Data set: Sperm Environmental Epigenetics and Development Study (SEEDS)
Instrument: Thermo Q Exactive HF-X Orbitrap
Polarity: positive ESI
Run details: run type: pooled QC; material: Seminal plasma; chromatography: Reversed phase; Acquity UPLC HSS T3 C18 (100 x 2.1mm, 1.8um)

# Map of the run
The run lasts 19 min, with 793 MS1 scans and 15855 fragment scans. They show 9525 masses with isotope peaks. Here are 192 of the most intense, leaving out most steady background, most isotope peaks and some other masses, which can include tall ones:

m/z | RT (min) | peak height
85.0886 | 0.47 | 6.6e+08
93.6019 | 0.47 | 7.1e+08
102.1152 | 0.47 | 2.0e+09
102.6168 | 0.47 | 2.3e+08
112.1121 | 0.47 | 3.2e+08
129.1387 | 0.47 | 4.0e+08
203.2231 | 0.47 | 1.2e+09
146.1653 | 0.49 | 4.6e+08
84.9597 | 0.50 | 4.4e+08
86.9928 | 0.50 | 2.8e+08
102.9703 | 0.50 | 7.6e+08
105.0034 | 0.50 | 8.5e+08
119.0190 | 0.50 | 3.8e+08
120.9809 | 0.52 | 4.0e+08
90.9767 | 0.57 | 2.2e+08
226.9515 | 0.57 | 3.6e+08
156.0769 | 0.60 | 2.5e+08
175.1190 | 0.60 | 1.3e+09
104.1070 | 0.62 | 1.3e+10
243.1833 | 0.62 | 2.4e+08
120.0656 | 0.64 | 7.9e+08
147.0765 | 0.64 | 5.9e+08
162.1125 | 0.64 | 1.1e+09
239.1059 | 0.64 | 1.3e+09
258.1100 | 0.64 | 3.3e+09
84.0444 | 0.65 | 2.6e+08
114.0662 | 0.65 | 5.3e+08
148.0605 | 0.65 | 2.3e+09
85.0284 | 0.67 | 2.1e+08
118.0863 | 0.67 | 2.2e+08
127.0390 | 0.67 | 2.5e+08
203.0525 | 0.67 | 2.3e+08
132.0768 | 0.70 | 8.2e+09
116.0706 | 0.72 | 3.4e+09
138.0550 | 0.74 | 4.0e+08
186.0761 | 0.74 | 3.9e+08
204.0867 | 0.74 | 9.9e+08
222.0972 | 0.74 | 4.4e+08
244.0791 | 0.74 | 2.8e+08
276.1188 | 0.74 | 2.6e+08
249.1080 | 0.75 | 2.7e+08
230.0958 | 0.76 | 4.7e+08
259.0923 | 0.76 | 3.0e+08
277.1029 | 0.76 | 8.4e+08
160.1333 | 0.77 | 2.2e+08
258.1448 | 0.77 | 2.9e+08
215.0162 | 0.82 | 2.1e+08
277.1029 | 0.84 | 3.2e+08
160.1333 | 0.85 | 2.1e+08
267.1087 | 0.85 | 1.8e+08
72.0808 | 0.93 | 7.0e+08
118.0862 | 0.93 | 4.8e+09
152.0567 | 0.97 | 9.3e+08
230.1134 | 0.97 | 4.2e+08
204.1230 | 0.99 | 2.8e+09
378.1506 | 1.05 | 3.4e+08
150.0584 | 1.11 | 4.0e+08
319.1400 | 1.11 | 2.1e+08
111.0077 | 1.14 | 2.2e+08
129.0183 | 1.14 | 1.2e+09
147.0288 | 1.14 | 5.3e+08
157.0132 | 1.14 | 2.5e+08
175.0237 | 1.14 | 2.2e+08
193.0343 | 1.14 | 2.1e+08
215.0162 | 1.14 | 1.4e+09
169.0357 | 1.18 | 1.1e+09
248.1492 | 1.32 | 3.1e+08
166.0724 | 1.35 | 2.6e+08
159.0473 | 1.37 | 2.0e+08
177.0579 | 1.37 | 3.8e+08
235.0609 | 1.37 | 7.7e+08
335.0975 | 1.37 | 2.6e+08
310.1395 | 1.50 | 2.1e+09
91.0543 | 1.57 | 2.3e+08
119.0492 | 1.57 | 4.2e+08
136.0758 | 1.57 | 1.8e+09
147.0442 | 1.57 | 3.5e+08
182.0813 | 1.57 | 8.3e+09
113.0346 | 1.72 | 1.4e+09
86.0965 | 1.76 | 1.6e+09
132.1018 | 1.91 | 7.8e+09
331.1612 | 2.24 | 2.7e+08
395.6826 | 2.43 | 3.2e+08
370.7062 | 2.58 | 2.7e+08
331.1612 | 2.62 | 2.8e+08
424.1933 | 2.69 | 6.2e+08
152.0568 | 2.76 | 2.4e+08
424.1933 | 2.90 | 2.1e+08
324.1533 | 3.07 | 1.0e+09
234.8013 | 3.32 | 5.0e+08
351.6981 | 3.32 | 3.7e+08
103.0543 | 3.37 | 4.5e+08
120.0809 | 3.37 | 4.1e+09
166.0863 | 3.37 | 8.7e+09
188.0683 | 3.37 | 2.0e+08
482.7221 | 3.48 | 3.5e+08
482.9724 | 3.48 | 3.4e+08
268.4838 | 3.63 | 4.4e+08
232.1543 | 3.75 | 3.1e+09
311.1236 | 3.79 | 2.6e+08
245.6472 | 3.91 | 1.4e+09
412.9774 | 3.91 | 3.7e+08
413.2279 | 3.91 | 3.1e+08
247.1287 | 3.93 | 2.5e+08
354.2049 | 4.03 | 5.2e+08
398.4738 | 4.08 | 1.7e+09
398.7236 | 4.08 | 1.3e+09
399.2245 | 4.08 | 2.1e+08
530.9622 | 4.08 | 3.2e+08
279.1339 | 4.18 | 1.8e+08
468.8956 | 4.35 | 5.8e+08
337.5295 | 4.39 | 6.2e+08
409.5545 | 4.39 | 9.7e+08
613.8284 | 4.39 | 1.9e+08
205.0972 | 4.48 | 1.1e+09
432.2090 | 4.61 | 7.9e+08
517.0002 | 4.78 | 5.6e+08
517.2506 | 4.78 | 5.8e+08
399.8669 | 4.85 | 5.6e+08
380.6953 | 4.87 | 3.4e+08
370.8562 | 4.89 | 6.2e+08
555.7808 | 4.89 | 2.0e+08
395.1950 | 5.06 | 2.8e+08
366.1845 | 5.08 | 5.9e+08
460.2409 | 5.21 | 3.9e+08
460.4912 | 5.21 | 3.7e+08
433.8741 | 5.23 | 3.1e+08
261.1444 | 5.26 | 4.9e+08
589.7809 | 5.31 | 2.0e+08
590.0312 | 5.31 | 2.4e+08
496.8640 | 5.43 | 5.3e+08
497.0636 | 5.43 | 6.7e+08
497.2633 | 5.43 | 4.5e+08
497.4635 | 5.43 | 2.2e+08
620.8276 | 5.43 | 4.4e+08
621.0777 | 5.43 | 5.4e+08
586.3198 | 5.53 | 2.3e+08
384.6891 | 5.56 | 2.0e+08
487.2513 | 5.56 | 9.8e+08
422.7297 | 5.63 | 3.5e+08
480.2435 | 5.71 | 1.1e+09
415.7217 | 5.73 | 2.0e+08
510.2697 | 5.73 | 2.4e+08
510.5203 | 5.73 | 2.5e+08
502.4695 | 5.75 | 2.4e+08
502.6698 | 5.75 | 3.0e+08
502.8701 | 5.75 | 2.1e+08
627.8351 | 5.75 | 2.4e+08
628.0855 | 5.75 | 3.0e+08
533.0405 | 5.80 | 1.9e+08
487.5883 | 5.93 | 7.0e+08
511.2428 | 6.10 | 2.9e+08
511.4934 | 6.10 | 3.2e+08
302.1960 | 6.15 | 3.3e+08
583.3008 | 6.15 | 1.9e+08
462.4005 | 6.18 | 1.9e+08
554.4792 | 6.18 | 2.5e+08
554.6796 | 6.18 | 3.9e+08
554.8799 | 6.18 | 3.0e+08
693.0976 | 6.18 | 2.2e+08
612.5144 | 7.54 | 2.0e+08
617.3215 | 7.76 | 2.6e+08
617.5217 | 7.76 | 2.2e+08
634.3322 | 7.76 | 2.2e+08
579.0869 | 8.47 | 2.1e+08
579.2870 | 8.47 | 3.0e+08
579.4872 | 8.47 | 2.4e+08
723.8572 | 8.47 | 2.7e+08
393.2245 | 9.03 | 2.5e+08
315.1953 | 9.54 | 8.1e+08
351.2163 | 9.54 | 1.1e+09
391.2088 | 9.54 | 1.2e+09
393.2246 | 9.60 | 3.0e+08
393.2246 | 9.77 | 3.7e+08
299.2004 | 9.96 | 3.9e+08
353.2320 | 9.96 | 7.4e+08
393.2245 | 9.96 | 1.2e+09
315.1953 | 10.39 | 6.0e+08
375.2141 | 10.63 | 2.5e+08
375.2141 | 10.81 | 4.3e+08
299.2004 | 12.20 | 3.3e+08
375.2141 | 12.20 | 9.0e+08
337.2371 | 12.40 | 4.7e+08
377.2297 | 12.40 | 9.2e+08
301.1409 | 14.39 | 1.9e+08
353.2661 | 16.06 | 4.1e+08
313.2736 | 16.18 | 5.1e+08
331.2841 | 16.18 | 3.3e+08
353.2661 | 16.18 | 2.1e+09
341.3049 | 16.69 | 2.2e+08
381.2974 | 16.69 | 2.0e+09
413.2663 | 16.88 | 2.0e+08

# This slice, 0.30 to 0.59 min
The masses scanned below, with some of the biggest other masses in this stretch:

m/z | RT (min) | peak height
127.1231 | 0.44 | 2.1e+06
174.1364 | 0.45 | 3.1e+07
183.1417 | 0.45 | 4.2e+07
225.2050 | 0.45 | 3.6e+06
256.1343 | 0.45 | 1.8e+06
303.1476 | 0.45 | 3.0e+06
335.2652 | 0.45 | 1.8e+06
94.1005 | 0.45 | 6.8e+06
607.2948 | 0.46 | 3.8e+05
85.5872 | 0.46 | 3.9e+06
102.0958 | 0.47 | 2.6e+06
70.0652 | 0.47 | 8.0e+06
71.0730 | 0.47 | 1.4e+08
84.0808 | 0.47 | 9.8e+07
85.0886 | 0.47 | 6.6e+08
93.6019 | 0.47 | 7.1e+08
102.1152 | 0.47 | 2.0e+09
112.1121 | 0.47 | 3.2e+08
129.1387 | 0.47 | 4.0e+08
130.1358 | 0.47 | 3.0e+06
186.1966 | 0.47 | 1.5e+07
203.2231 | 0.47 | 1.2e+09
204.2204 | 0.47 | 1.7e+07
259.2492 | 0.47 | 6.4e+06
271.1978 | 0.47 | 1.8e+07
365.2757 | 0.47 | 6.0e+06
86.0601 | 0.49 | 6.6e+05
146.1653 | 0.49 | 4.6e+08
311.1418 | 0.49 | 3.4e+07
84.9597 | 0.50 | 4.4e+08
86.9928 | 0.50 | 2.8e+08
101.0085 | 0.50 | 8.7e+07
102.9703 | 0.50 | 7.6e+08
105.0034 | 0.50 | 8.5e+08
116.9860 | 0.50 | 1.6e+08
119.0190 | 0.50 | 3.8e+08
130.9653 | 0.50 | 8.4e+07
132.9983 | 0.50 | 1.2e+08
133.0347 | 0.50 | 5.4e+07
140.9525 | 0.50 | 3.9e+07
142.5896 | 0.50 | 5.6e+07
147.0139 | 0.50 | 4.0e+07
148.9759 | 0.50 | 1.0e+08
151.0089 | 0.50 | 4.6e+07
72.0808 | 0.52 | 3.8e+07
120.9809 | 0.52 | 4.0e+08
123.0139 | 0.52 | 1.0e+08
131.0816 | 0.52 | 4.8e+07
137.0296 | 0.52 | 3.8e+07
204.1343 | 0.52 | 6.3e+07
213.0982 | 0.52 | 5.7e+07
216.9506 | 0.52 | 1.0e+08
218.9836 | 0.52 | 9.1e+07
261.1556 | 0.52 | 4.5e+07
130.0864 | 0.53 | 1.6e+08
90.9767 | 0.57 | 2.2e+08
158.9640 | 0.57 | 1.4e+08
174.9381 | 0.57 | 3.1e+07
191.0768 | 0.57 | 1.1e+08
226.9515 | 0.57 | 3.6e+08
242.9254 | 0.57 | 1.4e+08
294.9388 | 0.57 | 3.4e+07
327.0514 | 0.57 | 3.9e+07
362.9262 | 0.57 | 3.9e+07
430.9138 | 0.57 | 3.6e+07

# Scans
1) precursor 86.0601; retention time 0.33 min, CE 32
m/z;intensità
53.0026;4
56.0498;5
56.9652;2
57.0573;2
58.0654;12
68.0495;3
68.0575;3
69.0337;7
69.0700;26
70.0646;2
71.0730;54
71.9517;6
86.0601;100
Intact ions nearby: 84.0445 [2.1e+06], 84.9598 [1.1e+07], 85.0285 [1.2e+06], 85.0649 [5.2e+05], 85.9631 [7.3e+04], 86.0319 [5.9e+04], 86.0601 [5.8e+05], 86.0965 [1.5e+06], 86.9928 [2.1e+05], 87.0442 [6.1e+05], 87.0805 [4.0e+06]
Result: Tentative composition C4H8NO+. The spectrum may be mixed.

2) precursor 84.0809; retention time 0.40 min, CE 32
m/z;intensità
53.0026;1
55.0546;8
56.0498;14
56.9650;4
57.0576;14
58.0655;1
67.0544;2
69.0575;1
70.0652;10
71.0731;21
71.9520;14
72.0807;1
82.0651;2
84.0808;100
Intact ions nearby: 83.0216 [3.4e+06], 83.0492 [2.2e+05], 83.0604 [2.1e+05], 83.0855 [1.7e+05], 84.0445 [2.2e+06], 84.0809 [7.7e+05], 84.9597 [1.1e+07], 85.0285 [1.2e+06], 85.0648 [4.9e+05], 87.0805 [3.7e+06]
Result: Composition C5H10N+; not identified further. This scan alone may not settle the call. Estimated probability 0.97. The spectrum may be mixed.
Peak assignments:
m/z 55.0546 C4H7+ (CH3N lost)
m/z 56.0498 C3H6N+ (C2H4 lost)
m/z 58.0655 C3H8N+ (C2H2 lost)
m/z 67.0544 C5H7+ (NH3 lost)
m/z 70.0652 C4H8N+ (CH2 lost)
m/z 84.0808 precursor
Possible structures for C5H11NO [M+H-H2O]+ (probability):
N-Butylformamide, CCCCNC=O: 8%
Pentanamide, CCCCC(N)=O: 4%
N-Isobutylformamide, CC(C)CNC=O: 3%
Diethylformamide, CCN(C=O)CC: 3%
other: 82%

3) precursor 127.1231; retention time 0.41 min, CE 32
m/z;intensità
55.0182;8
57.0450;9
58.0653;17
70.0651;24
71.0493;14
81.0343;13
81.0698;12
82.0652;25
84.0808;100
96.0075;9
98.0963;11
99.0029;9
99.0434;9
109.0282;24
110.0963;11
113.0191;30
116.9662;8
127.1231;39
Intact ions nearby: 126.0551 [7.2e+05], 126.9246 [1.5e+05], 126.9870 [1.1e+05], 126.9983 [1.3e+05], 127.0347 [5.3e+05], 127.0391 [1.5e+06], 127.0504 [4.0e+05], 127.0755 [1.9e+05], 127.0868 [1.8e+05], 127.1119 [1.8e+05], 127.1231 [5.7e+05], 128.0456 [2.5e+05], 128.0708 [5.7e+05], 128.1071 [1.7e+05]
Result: Composition C7H15N2+; not identified further. This scan alone may not settle the call. Estimated probability 0.90. The spectrum may be mixed.
Peak assignments:
m/z 57.0450 C2H5N2+ (C5H10 lost)
m/z 58.0653 C3H8N+ (C4H7N lost)
m/z 70.0651 C4H8N+ (C3H7N lost)
m/z 81.0698 C6H9+ (CH6N2 lost)
m/z 82.0652 C5H8N+ (C2H7N lost)
m/z 84.0808 C5H10N+ (C2H5N lost)
m/z 98.0963 C6H12N+ (CH3N lost)
m/z 110.0963 C7H12N+ (NH3 lost)
m/z 127.1231 precursor

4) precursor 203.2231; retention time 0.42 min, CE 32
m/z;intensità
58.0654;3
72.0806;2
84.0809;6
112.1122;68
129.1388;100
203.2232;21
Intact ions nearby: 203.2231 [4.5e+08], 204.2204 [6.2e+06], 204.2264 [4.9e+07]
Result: Ion C10H27N4+, likely [M+H]+ of C10H26N4; structure open. Estimated probability 1.00. Likely class: Organonitrogen compounds.
Peak assignments:
m/z 84.0809 C5H10N+
m/z 129.1388 C7H17N2+ (C3H10N2 lost)
m/z 203.2232 precursor

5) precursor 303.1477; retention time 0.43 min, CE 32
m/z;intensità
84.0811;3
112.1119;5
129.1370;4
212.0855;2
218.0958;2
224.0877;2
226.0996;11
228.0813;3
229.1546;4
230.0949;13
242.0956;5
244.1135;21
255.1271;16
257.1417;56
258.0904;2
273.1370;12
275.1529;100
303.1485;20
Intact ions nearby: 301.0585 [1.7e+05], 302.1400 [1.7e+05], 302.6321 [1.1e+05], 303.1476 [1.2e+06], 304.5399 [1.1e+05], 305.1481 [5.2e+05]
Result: Losses from the precursor: CO to 275.1529, CH2O to 273.1370, CH2O2 to 257.1417. Small ions: 112.1119 C7H14N+. Candidate ion formulas, none certain: C14H24ClN2O3+, score 0.15.

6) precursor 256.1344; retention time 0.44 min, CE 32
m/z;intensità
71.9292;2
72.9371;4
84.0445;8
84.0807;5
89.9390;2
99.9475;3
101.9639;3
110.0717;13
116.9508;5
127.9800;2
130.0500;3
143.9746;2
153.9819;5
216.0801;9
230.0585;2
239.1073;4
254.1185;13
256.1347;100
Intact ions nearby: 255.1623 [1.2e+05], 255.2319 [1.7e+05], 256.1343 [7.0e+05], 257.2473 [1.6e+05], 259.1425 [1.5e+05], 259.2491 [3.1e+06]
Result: Probably not a sample metabolite as such: iron adduct ion, FeC10H24N4+. Estimated probability 0.88.

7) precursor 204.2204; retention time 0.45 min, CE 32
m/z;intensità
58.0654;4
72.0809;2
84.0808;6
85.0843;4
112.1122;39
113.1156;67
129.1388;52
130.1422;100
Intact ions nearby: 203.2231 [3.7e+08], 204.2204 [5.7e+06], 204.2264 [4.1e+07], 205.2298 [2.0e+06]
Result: Small ions: 129.1388 C7H17N2+. The spectrum may be mixed.

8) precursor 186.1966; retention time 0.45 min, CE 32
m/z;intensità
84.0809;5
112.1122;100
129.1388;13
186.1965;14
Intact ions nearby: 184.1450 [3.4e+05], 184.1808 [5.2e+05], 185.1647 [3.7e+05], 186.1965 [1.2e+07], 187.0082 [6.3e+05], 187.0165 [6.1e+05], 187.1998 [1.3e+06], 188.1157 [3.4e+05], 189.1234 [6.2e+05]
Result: Ion C10H24N3+, likely [M+H]+ of C10H23N3; structure open. Estimated probability 0.86.
Peak assignments:
m/z 84.0809 C5H10N+ (C5H14N2 lost)
m/z 112.1122 C7H14N+ (C3H10N2 lost)
m/z 129.1388 C7H17N2+ (C3H7N lost)
m/z 186.1965 precursor

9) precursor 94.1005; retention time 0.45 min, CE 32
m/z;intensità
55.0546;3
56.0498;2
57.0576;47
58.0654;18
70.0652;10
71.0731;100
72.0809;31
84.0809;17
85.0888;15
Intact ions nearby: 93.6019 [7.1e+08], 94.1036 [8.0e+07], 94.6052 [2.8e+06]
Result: No annotation. The spectrum may be mixed.

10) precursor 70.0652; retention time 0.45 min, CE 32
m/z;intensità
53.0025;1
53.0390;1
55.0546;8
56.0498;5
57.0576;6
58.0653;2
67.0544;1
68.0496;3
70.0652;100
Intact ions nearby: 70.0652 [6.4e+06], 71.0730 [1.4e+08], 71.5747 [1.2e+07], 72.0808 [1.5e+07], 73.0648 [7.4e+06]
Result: Tentative composition C4H8N+. Estimated probability 0.59.
Peak assignments:
m/z 53.0390 C4H5+ (NH3 lost)
m/z 56.0498 C3H6N+ (CH2 lost)
m/z 70.0652 precursor

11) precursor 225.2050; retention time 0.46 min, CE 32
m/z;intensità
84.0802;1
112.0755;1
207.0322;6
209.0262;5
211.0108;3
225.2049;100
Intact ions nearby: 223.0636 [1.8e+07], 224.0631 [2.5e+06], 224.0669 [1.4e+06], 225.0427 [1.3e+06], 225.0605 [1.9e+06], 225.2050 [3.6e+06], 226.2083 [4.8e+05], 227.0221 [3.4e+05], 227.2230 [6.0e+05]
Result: Elutes with scan 4, and the two masses fit one molecule, C10H26N4, as [M+H]+ there and [M+Na]+ here. The ion is then C10H26N4Na+.

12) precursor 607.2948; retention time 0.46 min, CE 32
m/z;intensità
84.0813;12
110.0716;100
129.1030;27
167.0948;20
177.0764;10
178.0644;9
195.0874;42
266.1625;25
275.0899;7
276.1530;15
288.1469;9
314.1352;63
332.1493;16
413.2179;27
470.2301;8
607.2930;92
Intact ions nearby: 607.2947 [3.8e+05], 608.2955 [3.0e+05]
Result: Small ions: 110.0716 C5H8N3+, 84.0813 C5H10N+. Possible markers: 110.0716 (histidine immonium).

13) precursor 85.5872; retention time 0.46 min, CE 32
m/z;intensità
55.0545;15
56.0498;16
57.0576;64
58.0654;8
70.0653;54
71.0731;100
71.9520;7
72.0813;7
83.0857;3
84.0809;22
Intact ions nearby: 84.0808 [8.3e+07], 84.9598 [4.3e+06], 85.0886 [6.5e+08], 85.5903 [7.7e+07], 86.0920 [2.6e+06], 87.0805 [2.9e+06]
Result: Not annotated. The spectrum may be mixed.

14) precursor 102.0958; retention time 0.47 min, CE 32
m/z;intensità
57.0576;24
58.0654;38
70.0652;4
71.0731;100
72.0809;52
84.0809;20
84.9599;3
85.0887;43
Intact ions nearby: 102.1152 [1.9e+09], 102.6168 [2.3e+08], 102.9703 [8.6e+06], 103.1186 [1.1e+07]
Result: Unassigned. The spectrum may be mixed.

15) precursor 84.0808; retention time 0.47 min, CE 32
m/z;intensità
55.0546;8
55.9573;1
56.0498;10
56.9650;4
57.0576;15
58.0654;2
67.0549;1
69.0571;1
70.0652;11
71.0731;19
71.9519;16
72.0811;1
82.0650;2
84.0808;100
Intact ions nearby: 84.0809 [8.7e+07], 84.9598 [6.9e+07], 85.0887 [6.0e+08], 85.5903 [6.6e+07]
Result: Composition C5H10N+; not identified further. This scan alone may not settle the call. Estimated probability 0.97.
Peak assignments:
m/z 55.0546 C4H7+ (CH3N lost)
m/z 56.0498 C3H6N+ (C2H4 lost)
m/z 58.0654 C3H8N+ (C2H2 lost)
m/z 67.0549 C5H7+ (NH3 lost)
m/z 70.0652 C4H8N+ (CH2 lost)
m/z 84.0808 precursor
Possible structures for C5H11NO [M+H-H2O]+ (probability):
N-Butylformamide, CCCCNC=O: 8%
Pentanamide, CCCCC(N)=O: 4%
N-Isobutylformamide, CC(C)CNC=O: 3%
Diethylformamide, CCN(C=O)CC: 3%
other: 82%

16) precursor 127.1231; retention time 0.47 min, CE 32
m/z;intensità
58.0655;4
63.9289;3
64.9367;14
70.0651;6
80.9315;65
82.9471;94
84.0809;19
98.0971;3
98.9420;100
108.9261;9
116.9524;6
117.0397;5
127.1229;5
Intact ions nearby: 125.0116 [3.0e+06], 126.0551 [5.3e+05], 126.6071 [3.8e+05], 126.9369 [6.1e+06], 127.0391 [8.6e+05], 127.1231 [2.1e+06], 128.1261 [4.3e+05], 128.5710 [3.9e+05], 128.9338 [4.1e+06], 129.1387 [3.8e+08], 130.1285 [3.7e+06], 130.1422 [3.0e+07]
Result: Composition C7H15N2+; not identified further. This scan alone may not settle the call. Some main peaks are unassigned, so the spectrum may be mixed. The spectrum may be mixed.

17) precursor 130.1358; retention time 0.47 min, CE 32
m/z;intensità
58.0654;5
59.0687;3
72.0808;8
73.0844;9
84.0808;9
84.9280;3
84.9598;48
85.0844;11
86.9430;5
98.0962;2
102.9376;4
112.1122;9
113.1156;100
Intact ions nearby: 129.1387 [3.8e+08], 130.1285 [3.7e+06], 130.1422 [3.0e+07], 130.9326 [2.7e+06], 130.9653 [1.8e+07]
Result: Small ions: 84.0808 C5H10N+, 72.0808 C4H10N+, 58.0654 C3H8N+. The spectrum may be mixed.

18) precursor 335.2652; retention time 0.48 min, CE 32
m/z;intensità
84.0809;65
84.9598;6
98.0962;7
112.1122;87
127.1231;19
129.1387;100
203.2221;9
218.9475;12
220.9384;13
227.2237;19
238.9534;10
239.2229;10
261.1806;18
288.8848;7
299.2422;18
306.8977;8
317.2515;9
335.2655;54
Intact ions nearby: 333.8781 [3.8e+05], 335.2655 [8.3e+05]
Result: Ion C15H35N4O4+, likely [M+H]+ of C15H34N4O4; structure open. Estimated probability 0.86.
Peak assignments:
m/z 84.0809 C5H10N+
m/z 98.0962 C6H12N+
m/z 112.1122 C7H14N+
m/z 127.1231 C7H15N2+
m/z 129.1387 C7H17N2+
m/z 227.2237 C12H27N4+ (C3H8O4 lost)
m/z 239.2229 C13H27N4+
m/z 261.1806 C12H25N2O4+ (C3H10N2 lost)
m/z 335.2655 precursor
Possible structures for C15H34N4O4 [M+H]+ (probability):
NCCCNCCCCNCCCNC1OCC(O)C(O)C1O (in silico): 6%
NCCCNCCCCNCCCNC1OC(CO)C(O)C1O (in silico): 6%
other: 88%

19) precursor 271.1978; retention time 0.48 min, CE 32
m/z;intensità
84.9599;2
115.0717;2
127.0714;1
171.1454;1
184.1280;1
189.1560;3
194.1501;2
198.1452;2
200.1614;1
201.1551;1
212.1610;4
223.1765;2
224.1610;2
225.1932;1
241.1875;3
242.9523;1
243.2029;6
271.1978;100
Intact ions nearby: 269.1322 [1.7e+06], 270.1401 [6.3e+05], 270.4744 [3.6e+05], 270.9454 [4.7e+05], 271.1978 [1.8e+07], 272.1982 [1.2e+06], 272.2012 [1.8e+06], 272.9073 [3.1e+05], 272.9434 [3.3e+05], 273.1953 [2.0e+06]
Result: Losses from the precursor: CO to 243.2029, CH2O to 241.1875, CH2O2 to 225.1932.

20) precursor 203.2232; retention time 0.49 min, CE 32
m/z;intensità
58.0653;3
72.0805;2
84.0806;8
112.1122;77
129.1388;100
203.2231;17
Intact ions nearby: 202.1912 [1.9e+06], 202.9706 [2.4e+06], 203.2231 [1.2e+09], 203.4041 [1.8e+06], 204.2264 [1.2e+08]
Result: Appears at about the same time as scan 8, and the two masses fit one molecule, C10H23N3, as [M+H]+ there and [M+NH4]+ here. That would make the ion C10H27N4+.
Peak assignments:
m/z 84.0806 C5H10N+
m/z 129.1388 C7H17N2+ (C3H10N2 lost)
m/z 203.2231 precursor

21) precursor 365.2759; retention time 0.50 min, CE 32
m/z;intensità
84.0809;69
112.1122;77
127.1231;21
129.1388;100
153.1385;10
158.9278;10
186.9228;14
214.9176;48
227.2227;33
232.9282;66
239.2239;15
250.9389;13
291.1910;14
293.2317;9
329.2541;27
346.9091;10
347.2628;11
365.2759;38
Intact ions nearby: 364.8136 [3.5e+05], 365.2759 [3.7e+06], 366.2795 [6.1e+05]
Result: Ion C16H37N4O5+, likely [M+H]+ of C16H36N4O5; structure open. Estimated probability 0.92. Likely class: Organooxygen compounds. This scan alone may not settle the call.
Peak assignments:
m/z 84.0809 C5H10N+
m/z 112.1122 C7H14N+
m/z 127.1231 C7H15N2+
m/z 129.1388 C7H17N2+
m/z 153.1385 C9H17N2+
m/z 227.2227 C12H27N4+ (C4H10O5 lost)
m/z 239.2239 C13H27N4+
m/z 291.1910 C13H27N2O5+ (C3H10N2 lost)
m/z 329.2541 C16H33N4O3+ (2 H2O lost)
m/z 365.2759 precursor

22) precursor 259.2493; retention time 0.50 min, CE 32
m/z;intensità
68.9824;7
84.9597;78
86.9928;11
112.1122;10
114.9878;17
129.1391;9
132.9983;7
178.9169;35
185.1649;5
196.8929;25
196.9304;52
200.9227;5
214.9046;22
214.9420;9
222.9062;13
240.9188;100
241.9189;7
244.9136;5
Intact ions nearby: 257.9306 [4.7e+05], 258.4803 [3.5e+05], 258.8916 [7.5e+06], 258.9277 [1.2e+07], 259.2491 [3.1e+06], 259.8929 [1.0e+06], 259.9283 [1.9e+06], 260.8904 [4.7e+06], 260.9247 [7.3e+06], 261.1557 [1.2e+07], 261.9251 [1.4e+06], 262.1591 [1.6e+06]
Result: Composition C13H31N4O+; not identified further. This scan alone may not settle the call. Some main peaks are unassigned, so the spectrum may be mixed. The spectrum may be mixed.

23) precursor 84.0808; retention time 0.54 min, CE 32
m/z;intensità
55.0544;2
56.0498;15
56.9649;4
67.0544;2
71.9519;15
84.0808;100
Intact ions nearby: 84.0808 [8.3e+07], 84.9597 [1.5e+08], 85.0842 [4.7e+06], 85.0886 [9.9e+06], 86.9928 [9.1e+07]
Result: Composition C5H10N+; not identified further. This scan alone may not settle the call.

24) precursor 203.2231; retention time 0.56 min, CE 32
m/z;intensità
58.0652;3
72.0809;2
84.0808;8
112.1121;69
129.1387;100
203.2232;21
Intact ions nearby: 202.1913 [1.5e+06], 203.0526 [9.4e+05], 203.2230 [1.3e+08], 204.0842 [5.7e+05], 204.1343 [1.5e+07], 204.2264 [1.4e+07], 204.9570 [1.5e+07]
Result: Comes out with scan 8, and together they fit one molecule, C10H23N3, as [M+H]+ there and [M+NH4]+ here. So this ion is probably C10H27N4+.
Peak assignments:
m/z 84.0808 C5H10N+
m/z 129.1387 C7H17N2+ (C3H10N2 lost)
m/z 203.2232 precursor

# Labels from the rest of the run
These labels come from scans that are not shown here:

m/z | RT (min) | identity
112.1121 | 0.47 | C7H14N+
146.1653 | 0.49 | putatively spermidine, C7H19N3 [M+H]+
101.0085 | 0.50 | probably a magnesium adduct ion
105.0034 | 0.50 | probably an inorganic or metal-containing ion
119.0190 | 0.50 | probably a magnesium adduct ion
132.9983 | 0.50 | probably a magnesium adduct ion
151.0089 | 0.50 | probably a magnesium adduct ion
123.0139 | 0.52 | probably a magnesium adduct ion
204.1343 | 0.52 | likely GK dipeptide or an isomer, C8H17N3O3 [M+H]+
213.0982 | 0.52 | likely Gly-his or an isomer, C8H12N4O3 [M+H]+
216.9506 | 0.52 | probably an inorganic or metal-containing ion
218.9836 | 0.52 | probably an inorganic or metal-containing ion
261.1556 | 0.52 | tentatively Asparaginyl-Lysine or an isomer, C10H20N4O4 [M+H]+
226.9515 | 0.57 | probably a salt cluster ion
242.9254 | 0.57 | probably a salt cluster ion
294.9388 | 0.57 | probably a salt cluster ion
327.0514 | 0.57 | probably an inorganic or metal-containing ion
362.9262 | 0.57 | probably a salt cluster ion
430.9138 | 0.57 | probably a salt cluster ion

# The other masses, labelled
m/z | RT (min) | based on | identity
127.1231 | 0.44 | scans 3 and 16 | probably C7H15N2+ (the spectrum may be mixed)
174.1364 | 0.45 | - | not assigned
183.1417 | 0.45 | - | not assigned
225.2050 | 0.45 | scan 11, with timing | probably [M+Na]+ of the molecule that gives 203.2231 (C10H26N4)
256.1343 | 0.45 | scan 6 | probably an iron adduct ion
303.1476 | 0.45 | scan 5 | not assigned
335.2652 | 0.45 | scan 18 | probably C15H34N4O4 [M+H]+
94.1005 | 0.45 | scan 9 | not assigned
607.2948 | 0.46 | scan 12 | not assigned
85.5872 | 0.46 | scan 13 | not assigned
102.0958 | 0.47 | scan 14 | not assigned
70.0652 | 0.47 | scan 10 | tentatively C4H8N+
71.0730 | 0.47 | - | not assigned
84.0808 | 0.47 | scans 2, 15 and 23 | probably C5H10N+ (the spectrum may be mixed)
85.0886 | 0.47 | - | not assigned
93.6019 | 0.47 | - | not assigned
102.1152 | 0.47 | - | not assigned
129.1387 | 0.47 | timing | probably [M+H-NH3]+ of the molecule that gives 146.1653 (putatively spermidine)
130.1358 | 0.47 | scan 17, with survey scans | probably an isotope peak of 129.1387
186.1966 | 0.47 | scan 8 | probably C10H23N3 [M+H]+
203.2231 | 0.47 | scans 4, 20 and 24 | probably C10H26N4 [M+H]+
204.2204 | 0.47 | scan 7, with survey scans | probably an isotope peak of 203.2231
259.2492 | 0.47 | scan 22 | probably C13H31N4O+ (the spectrum may be mixed)
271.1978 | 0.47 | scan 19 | not assigned
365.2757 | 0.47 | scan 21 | probably C16H36N4O5 [M+H]+
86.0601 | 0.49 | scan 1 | tentatively C4H8NO+ (the spectrum may be mixed)
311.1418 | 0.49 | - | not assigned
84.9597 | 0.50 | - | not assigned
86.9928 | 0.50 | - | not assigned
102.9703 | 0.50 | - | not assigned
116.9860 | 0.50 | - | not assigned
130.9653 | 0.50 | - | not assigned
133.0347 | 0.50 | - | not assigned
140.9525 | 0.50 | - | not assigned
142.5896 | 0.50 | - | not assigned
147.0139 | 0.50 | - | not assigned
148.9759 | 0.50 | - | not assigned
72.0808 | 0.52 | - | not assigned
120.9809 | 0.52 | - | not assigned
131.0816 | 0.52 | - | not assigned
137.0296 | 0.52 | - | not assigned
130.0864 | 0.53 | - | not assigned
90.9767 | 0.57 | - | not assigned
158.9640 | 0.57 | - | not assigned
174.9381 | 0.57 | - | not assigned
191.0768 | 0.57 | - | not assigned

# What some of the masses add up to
- At 0.47 min, 2 masses probably come from one molecule, C10H26N4: 203.2231 [M+H]+ and 225.2050 [M+Na]+.
- At 0.49 min, 2 masses probably come from one molecule, putatively spermidine (C7H19N3): 146.1653 [M+H]+ and 129.1387 [M+H-NH3]+.